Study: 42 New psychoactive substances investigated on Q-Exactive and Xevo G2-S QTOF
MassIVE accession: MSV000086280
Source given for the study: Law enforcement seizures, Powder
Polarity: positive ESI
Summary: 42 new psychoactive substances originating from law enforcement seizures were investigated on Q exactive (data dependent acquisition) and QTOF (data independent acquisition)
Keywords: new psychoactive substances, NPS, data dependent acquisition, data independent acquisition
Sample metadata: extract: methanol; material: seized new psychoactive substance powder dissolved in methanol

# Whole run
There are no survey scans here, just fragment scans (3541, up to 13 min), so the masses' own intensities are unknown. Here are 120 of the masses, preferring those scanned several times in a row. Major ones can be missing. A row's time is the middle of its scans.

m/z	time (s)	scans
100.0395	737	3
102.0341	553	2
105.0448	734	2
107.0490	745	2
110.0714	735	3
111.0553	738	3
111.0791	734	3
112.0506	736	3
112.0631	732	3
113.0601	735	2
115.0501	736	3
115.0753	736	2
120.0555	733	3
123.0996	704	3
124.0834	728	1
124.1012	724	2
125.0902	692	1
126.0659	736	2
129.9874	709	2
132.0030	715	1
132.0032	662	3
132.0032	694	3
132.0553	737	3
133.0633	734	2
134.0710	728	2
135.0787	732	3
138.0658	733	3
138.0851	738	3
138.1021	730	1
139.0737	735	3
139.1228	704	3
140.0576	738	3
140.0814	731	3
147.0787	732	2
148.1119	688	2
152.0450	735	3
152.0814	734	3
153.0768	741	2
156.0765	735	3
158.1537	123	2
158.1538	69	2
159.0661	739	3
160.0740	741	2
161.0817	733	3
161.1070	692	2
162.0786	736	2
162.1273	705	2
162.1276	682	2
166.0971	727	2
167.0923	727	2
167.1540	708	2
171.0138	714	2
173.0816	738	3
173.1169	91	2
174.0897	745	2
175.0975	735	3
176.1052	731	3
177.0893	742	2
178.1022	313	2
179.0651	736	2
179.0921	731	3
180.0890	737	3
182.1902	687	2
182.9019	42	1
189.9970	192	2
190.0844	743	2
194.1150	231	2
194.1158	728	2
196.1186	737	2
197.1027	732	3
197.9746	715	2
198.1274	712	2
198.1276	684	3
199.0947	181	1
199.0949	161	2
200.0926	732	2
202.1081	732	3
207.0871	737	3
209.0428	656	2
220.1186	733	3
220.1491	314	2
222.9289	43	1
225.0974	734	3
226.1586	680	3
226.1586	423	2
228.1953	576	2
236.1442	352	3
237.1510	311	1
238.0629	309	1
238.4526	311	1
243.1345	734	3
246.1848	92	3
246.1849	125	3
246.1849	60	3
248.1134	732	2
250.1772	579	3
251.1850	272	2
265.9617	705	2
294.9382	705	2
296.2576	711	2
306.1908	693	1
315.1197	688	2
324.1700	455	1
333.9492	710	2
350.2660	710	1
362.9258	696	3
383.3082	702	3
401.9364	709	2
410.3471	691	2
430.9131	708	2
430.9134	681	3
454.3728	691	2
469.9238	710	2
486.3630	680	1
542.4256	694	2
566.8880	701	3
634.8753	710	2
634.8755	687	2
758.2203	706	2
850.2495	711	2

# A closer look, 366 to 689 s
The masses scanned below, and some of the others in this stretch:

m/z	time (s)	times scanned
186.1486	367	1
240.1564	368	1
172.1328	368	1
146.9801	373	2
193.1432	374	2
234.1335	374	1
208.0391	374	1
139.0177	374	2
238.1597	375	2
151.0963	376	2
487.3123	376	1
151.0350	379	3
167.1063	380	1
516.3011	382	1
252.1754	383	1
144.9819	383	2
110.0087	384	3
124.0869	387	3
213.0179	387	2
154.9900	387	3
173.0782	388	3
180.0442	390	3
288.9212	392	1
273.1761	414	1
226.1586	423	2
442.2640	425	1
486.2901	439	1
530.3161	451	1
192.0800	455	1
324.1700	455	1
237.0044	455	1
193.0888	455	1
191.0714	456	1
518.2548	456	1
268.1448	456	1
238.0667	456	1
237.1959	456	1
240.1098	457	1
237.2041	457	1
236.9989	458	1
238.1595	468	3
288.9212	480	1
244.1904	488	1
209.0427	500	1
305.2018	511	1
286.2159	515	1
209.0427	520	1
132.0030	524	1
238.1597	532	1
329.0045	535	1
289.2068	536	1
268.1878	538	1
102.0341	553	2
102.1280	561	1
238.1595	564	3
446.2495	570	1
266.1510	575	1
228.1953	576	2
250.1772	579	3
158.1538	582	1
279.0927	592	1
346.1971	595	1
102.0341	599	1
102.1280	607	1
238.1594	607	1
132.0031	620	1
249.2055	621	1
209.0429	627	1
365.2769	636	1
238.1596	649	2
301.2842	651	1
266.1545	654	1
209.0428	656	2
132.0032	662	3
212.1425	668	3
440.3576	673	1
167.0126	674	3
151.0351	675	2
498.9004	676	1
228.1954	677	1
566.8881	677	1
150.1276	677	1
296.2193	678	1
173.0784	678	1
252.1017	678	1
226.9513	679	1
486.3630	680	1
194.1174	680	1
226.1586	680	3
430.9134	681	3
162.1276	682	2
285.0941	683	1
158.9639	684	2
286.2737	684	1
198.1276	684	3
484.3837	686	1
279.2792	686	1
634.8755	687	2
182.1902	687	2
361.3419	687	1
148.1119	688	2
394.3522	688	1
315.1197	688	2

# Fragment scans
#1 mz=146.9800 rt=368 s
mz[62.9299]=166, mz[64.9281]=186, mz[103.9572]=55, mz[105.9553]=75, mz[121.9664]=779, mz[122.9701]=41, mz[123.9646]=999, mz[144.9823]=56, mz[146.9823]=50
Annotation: Reads as inorganic or metal-containing ion.

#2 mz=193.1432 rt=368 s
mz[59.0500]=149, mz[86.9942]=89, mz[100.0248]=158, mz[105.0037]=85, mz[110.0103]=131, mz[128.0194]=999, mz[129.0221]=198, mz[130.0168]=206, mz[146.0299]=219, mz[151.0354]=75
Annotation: Small ions: 59.0500 C3H7O+. No formula scored well. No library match.

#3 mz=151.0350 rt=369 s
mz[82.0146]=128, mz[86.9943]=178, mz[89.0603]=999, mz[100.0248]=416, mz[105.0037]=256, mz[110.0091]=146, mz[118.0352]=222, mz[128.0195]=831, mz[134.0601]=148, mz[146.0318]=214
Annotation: Probably not a sample metabolite as such: magnesium adduct ion, MgC5H7N2O2+.

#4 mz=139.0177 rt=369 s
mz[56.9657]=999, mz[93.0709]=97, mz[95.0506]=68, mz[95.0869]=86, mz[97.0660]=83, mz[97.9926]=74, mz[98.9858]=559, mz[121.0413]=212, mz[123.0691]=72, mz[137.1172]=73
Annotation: Probably not a sample metabolite as such: calcium adduct ion, CaC4H7N2O+. This scan alone may not settle the call.

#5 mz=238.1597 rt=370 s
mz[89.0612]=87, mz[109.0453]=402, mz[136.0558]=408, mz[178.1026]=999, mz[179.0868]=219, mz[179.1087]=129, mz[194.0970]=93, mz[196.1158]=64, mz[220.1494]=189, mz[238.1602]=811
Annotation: Best ion formula, uncertain: C14H21FNO+.
Peak assignments:
  m/z 238.1602 precursor
  m/z 220.1494 C14H19FN+ (H2O lost)
  m/z 196.1158 C11H15FNO+ (C3H6 lost)
  m/z 194.0970 C11H13FNO+ (C3H8 lost)
  m/z 179.0868 C11H12FO+ (C3H9N lost)
  m/z 178.1026 C11H13FN+ (C3H8O lost)
  m/z 136.0558 C8H7FN+ (C6H14O lost)
  m/z 109.0453 C7H6F+ (C7H15NO lost)
Possible structures for C14H20FNO [M+H]+ (probability):
  1-(4-fluorophenyl)-2-(propan-2-ylamino)pentan-1-one, CCCC(NC(C)C)C(=O)c1ccc(F)cc1, p=27%
  other, p=73%

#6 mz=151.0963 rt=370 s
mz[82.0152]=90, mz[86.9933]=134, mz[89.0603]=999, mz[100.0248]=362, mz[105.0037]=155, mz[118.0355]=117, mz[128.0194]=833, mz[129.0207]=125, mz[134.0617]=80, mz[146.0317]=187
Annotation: Likely Triethylene glycol, OCCOCCOCCO (C6H14O4, [M+H]+). Much of the strong signal is not assigned to this ion.

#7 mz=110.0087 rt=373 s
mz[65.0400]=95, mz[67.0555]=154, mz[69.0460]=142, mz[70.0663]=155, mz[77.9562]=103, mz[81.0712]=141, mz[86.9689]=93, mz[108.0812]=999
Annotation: No formula scored well. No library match.

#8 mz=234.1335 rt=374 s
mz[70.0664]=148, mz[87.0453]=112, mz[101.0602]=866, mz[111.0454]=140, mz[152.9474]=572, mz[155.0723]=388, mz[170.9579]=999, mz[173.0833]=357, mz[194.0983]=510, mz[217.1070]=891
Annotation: Ion formula C10H20NO5+; adduct and structure open.
Peak assignments:
  m/z 217.1070 C10H17O5+ (NH3 lost)
  m/z 155.0723 C8H11O3+
  m/z 111.0454 C6H7O2+
  m/z 101.0602 C5H9O2+ (C5H11NO3 lost)
  m/z 87.0453 C4H7O2+ (C6H13NO3 lost)

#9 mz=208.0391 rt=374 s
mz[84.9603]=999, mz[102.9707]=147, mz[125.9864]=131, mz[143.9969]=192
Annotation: Probably not a sample metabolite as such: calcium adduct ion, CaC7H10N3O2+.

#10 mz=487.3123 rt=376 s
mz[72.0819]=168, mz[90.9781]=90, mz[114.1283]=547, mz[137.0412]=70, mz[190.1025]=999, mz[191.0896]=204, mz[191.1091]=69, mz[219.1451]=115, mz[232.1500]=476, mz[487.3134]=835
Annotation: Small ions: 114.1283 C7H16N+, 72.0819 C4H10N+. No formula scored well. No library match.

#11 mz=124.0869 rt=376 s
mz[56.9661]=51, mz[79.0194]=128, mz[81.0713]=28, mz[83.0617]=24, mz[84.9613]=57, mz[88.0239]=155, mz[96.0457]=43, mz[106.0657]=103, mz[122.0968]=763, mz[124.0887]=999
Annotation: Best ion formula, uncertain: C6H10N3+.

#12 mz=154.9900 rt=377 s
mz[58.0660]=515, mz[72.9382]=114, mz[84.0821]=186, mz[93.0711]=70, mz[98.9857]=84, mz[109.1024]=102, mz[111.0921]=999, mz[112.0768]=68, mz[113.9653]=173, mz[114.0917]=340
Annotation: No formula scored well. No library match.

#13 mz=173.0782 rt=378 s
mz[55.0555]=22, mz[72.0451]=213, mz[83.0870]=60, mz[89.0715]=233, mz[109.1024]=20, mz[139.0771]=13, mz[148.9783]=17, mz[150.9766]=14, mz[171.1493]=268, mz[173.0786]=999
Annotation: Ion formula C6H14NaO4+; adduct and structure open. This ion alone may not settle the call.

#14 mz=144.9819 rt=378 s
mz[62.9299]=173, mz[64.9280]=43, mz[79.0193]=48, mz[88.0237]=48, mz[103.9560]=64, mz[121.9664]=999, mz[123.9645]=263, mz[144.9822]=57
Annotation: Reads as inorganic or metal-containing ion.

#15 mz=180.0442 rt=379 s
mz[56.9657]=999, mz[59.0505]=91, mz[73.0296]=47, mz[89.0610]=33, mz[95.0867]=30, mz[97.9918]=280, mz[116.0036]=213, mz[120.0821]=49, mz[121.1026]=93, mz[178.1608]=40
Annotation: Probably not a sample metabolite as such: calcium adduct ion, CaC6H10N3O+.

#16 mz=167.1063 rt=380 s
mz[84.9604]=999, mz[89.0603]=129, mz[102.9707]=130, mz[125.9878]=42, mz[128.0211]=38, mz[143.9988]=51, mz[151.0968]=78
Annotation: Best ion formula, uncertain: C10H15O2+. Possibly formed in the source. Much of the strong signal is not assigned to this ion.

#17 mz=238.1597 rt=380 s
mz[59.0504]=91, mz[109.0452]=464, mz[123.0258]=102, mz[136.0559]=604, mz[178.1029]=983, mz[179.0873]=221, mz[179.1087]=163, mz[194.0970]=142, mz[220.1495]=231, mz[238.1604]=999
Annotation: Best ion formula, uncertain: C14H21FNO+.
Peak assignments:
  m/z 238.1604 precursor
  m/z 220.1495 C14H19FN+ (H2O lost)
  m/z 194.0970 C11H13FNO+ (C3H8 lost)
  m/z 179.0873 C11H12FO+ (C3H9N lost)
  m/z 178.1029 C11H13FN+ (C3H8O lost)
  m/z 136.0559 C8H7FN+ (C6H14O lost)
  m/z 123.0258 C7H4FO+ (C7H17N lost)
  m/z 109.0452 C7H6F+ (C7H15NO lost)
  m/z 59.0504 C3H7O+ (C11H14FN lost)
Possible structures for C14H20FNO [M+H]+ (probability):
  1-(4-fluorophenyl)-2-(propan-2-ylamino)pentan-1-one, CCCC(NC(C)C)C(=O)c1ccc(F)cc1, p=27%
  other, p=73%

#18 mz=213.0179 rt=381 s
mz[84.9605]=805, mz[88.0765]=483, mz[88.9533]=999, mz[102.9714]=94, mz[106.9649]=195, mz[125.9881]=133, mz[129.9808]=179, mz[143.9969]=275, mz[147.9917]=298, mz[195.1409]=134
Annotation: No formula scored well. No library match.

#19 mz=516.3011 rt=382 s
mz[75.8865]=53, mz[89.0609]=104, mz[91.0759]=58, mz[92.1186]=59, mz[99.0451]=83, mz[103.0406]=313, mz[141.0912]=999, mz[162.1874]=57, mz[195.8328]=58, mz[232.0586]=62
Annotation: Ion C22H46NO12+, likely [M+NH4]+ of C22H42O12; structure open.
Peak assignments:
  m/z 141.0912 C8H13O2+
  m/z 103.0406 C4H7O3+
  m/z 99.0451 C5H7O2+
  m/z 91.0759 C4H11O2+
  m/z 89.0609 C4H9O2+

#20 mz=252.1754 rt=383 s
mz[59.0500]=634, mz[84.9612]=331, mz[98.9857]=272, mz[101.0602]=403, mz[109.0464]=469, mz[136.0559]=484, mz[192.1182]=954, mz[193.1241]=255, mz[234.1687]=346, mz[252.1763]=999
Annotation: Small ions: 59.0500 C3H7O+. No formula scored well. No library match.

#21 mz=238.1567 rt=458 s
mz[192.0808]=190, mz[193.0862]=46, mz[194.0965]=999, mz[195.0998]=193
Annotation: Tentative formulas, best first: C17H20N+ 0.24; C10H25NO3P+ 0.12. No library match.

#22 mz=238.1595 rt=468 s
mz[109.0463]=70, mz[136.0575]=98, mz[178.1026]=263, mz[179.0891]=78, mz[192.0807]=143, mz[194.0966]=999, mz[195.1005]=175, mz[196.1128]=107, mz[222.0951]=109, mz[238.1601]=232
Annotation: Precursor loses C3H6 to 196.1128. No formula scored well. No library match.

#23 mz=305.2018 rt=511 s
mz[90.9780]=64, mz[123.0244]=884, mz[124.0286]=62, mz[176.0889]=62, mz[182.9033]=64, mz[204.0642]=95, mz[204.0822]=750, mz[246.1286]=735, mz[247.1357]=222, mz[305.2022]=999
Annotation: Precursor loses C3H9N to 246.1286. Tentative formulas, best first: C21H25N2+ 0.87. Assuming C21H25N2+: assigned product ions: 246.1286 C18H16N+, 204.0822 C15H10N+. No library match.

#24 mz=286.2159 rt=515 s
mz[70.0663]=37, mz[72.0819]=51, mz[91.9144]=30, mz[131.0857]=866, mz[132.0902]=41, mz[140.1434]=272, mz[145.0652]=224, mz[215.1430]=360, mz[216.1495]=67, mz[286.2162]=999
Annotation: Ion C19H28NO+, likely [M+H]+ of C19H27NO; structure open.
Peak assignments:
  m/z 286.2162 precursor
  m/z 215.1430 C15H19O+ (C4H9N lost)
  m/z 145.0652 C10H9O+ (C9H19N lost)
  m/z 140.1434 C9H18N+ (C10H10O lost)
  m/z 131.0857 C10H11+ (C9H17NO lost)
  m/z 72.0819 C4H10N+
  m/z 70.0663 C4H8N+
Possible structures for C19H27NO [M+H]+ (probability):
  5-BPDi, CCCCC(C(=O)c1ccc2c(c1)CCC2)N1CCCC1, p=48%
  other, p=52%

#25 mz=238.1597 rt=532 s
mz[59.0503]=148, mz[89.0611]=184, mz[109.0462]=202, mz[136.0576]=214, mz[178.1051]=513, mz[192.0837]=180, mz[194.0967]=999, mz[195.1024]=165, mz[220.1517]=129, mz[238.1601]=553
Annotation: Precursor loses H2O to 220.1517. Small ions: 89.0611 C4H9O2+, 59.0503 C3H7O+. Possible markers: 89.0611 (polyethylene glycol unit). No formula scored well. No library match.

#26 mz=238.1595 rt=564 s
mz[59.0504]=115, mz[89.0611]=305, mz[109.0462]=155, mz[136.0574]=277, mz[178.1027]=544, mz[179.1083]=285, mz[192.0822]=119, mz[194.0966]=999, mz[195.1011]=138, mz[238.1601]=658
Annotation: Small ions: 89.0611 C4H9O2+, 59.0504 C3H7O+. Possible markers: 89.0611 (polyethylene glycol unit). No formula scored well. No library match.

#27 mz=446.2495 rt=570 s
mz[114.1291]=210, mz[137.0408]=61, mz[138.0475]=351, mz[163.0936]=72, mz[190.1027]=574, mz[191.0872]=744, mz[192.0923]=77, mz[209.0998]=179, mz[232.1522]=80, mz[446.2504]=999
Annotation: Small ions: 114.1291 C7H16N+. No formula scored well. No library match.

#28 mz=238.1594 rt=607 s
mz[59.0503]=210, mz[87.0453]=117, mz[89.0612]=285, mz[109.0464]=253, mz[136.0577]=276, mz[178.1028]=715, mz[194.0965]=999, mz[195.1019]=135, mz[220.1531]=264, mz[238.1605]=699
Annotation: Small ions: 89.0612 C4H9O2+, 59.0503 C3H7O+. Possible markers: 89.0612 (polyethylene glycol unit). No formula scored well. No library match.

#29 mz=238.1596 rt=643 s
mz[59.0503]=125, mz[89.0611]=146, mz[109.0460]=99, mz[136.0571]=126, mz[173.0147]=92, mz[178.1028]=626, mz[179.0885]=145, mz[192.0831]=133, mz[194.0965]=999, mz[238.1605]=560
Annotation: Small ions: 89.0611 C4H9O2+, 59.0503 C3H7O+. No formula scored well. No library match.

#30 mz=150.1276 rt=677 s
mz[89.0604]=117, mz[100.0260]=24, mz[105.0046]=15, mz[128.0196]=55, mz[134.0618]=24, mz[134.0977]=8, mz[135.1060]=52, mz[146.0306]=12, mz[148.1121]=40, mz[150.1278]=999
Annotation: Ion formula C10H16N+; adduct and structure open.

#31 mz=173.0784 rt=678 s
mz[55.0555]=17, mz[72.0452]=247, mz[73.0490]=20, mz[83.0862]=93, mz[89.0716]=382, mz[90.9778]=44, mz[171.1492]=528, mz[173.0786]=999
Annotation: Ion formula C6H14NaO4+; adduct and structure open. This ion alone may not settle the call. Much of the strong signal is not assigned to this ion.

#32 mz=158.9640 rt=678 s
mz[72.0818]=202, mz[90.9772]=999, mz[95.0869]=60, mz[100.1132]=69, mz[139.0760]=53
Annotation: No formula scored well. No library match.

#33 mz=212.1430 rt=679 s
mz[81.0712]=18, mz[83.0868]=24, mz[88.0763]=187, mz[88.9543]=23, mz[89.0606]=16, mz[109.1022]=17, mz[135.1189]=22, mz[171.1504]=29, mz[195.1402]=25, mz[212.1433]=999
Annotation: Best ion formula, uncertain: C13H19NNa+. This ion alone may not settle the call.

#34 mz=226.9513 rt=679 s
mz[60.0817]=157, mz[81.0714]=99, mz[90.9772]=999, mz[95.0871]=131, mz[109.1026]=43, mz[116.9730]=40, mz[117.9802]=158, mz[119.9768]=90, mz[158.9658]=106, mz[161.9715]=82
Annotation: Reads as salt cluster ion.

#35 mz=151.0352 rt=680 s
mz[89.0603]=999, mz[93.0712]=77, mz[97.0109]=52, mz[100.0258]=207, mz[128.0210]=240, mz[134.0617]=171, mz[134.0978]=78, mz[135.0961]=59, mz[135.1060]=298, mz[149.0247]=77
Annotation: Probably not a sample metabolite as such: magnesium adduct ion, MgC5H7N2O2+. This scan alone may not settle the call.

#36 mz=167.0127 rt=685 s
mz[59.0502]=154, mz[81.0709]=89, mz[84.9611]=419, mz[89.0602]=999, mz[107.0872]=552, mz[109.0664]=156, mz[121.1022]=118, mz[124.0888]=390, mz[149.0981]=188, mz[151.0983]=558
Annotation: Probably not a sample metabolite as such: calcium adduct ion, CaC5H7N2O2+. This scan alone may not settle the call.

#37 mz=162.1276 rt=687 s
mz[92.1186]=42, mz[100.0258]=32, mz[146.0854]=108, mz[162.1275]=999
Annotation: Best ion formula, uncertain: C11H16N+. This scan alone may not settle the call.

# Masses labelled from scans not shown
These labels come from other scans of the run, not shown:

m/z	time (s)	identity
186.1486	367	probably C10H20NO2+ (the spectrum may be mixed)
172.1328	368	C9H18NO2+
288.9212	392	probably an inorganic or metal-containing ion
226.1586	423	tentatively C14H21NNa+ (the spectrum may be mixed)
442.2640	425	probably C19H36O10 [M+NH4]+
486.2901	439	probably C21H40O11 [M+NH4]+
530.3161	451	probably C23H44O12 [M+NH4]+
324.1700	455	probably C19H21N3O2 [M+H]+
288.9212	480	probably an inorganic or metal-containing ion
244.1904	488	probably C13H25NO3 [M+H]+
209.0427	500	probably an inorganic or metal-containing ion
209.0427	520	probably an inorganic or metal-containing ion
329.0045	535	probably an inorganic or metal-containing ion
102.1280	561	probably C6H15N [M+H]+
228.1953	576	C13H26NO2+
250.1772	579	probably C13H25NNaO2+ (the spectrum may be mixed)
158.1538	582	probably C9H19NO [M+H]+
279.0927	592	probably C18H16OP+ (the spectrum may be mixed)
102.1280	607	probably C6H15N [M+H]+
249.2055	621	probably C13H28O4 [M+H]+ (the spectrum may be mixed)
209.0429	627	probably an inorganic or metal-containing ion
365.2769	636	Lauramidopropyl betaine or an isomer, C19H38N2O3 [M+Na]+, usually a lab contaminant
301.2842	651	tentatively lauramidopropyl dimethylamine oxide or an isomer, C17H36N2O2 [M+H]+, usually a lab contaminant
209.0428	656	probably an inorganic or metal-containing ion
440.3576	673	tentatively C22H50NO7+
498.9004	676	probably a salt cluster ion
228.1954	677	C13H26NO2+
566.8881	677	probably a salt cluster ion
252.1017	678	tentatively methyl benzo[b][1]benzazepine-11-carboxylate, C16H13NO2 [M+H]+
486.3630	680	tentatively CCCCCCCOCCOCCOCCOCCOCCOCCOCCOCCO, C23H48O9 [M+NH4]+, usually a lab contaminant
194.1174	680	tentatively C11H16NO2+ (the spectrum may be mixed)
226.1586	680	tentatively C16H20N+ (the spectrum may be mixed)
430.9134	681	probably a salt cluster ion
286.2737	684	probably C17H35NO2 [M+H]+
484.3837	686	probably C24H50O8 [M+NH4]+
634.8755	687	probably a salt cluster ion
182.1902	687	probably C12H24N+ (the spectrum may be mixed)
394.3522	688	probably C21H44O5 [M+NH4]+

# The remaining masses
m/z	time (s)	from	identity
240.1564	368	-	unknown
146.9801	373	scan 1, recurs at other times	probably an inorganic or metal-containing ion (perhaps background, or a peak's tail)
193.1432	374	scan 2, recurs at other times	unknown (perhaps background, or a peak's tail)
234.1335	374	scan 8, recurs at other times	C10H20NO5+ (perhaps background, or a peak's tail)
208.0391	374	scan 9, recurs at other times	probably a calcium adduct ion (perhaps background, or a peak's tail)
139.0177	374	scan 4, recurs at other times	probably a calcium adduct ion (perhaps background, or a peak's tail)
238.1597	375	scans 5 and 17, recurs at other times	tentatively C14H21FNO+ (perhaps background, or a peak's tail)
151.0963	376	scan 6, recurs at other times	likely Triethylene glycol, C6H14O4 [M+H]+ (the spectrum may be mixed), usually a lab contaminant (perhaps background, or a peak's tail)
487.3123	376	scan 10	unknown
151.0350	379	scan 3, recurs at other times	probably a magnesium adduct ion (perhaps background, or a peak's tail)
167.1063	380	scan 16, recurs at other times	tentatively C10H15O2+ (the spectrum may be mixed) (perhaps background, or a peak's tail)
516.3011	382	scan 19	probably C22H42O12 [M+NH4]+
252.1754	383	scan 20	unknown
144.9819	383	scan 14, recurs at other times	probably an inorganic or metal-containing ion (perhaps background, or a peak's tail)
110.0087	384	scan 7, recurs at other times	unknown (perhaps background, or a peak's tail)
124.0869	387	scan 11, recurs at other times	tentatively C6H10N3+ (perhaps background, or a peak's tail)
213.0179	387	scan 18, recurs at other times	unknown (perhaps background, or a peak's tail)
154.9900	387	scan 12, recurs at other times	unknown (perhaps background, or a peak's tail)
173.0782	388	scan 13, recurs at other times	probably C6H14NaO4+ (perhaps background, or a peak's tail)
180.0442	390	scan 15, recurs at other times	probably a calcium adduct ion (perhaps background, or a peak's tail)
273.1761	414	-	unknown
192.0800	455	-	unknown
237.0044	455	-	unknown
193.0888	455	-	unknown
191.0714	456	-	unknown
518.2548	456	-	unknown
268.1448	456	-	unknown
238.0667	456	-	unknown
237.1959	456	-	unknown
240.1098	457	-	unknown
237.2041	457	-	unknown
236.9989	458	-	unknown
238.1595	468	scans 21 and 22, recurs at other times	unknown (perhaps background, or a peak's tail)
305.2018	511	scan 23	unknown
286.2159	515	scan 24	probably C19H27NO [M+H]+
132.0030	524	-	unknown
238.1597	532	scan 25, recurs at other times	unknown (perhaps background, or a peak's tail)
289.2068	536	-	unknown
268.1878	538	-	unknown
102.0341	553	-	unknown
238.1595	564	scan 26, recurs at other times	unknown (perhaps background, or a peak's tail)
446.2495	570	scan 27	unknown
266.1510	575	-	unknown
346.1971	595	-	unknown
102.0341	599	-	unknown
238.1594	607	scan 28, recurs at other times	unknown (perhaps background, or a peak's tail)
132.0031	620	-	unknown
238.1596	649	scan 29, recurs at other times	unknown (perhaps background, or a peak's tail)
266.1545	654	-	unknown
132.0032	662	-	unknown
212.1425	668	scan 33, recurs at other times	tentatively C13H19NNa+ (perhaps background, or a peak's tail)
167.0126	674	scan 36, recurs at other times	probably a calcium adduct ion (perhaps background, or a peak's tail)
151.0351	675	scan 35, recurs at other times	probably a magnesium adduct ion (perhaps background, or a peak's tail)
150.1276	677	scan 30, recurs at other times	probably C10H16N+ (perhaps background, or a peak's tail)
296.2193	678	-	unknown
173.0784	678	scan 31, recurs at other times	probably C6H14NaO4+ (the spectrum may be mixed) (perhaps background, or a peak's tail)
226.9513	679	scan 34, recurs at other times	probably a salt cluster ion (perhaps background, or a peak's tail)
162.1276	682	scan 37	tentatively C11H16N+
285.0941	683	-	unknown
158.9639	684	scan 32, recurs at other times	unknown (perhaps background, or a peak's tail)
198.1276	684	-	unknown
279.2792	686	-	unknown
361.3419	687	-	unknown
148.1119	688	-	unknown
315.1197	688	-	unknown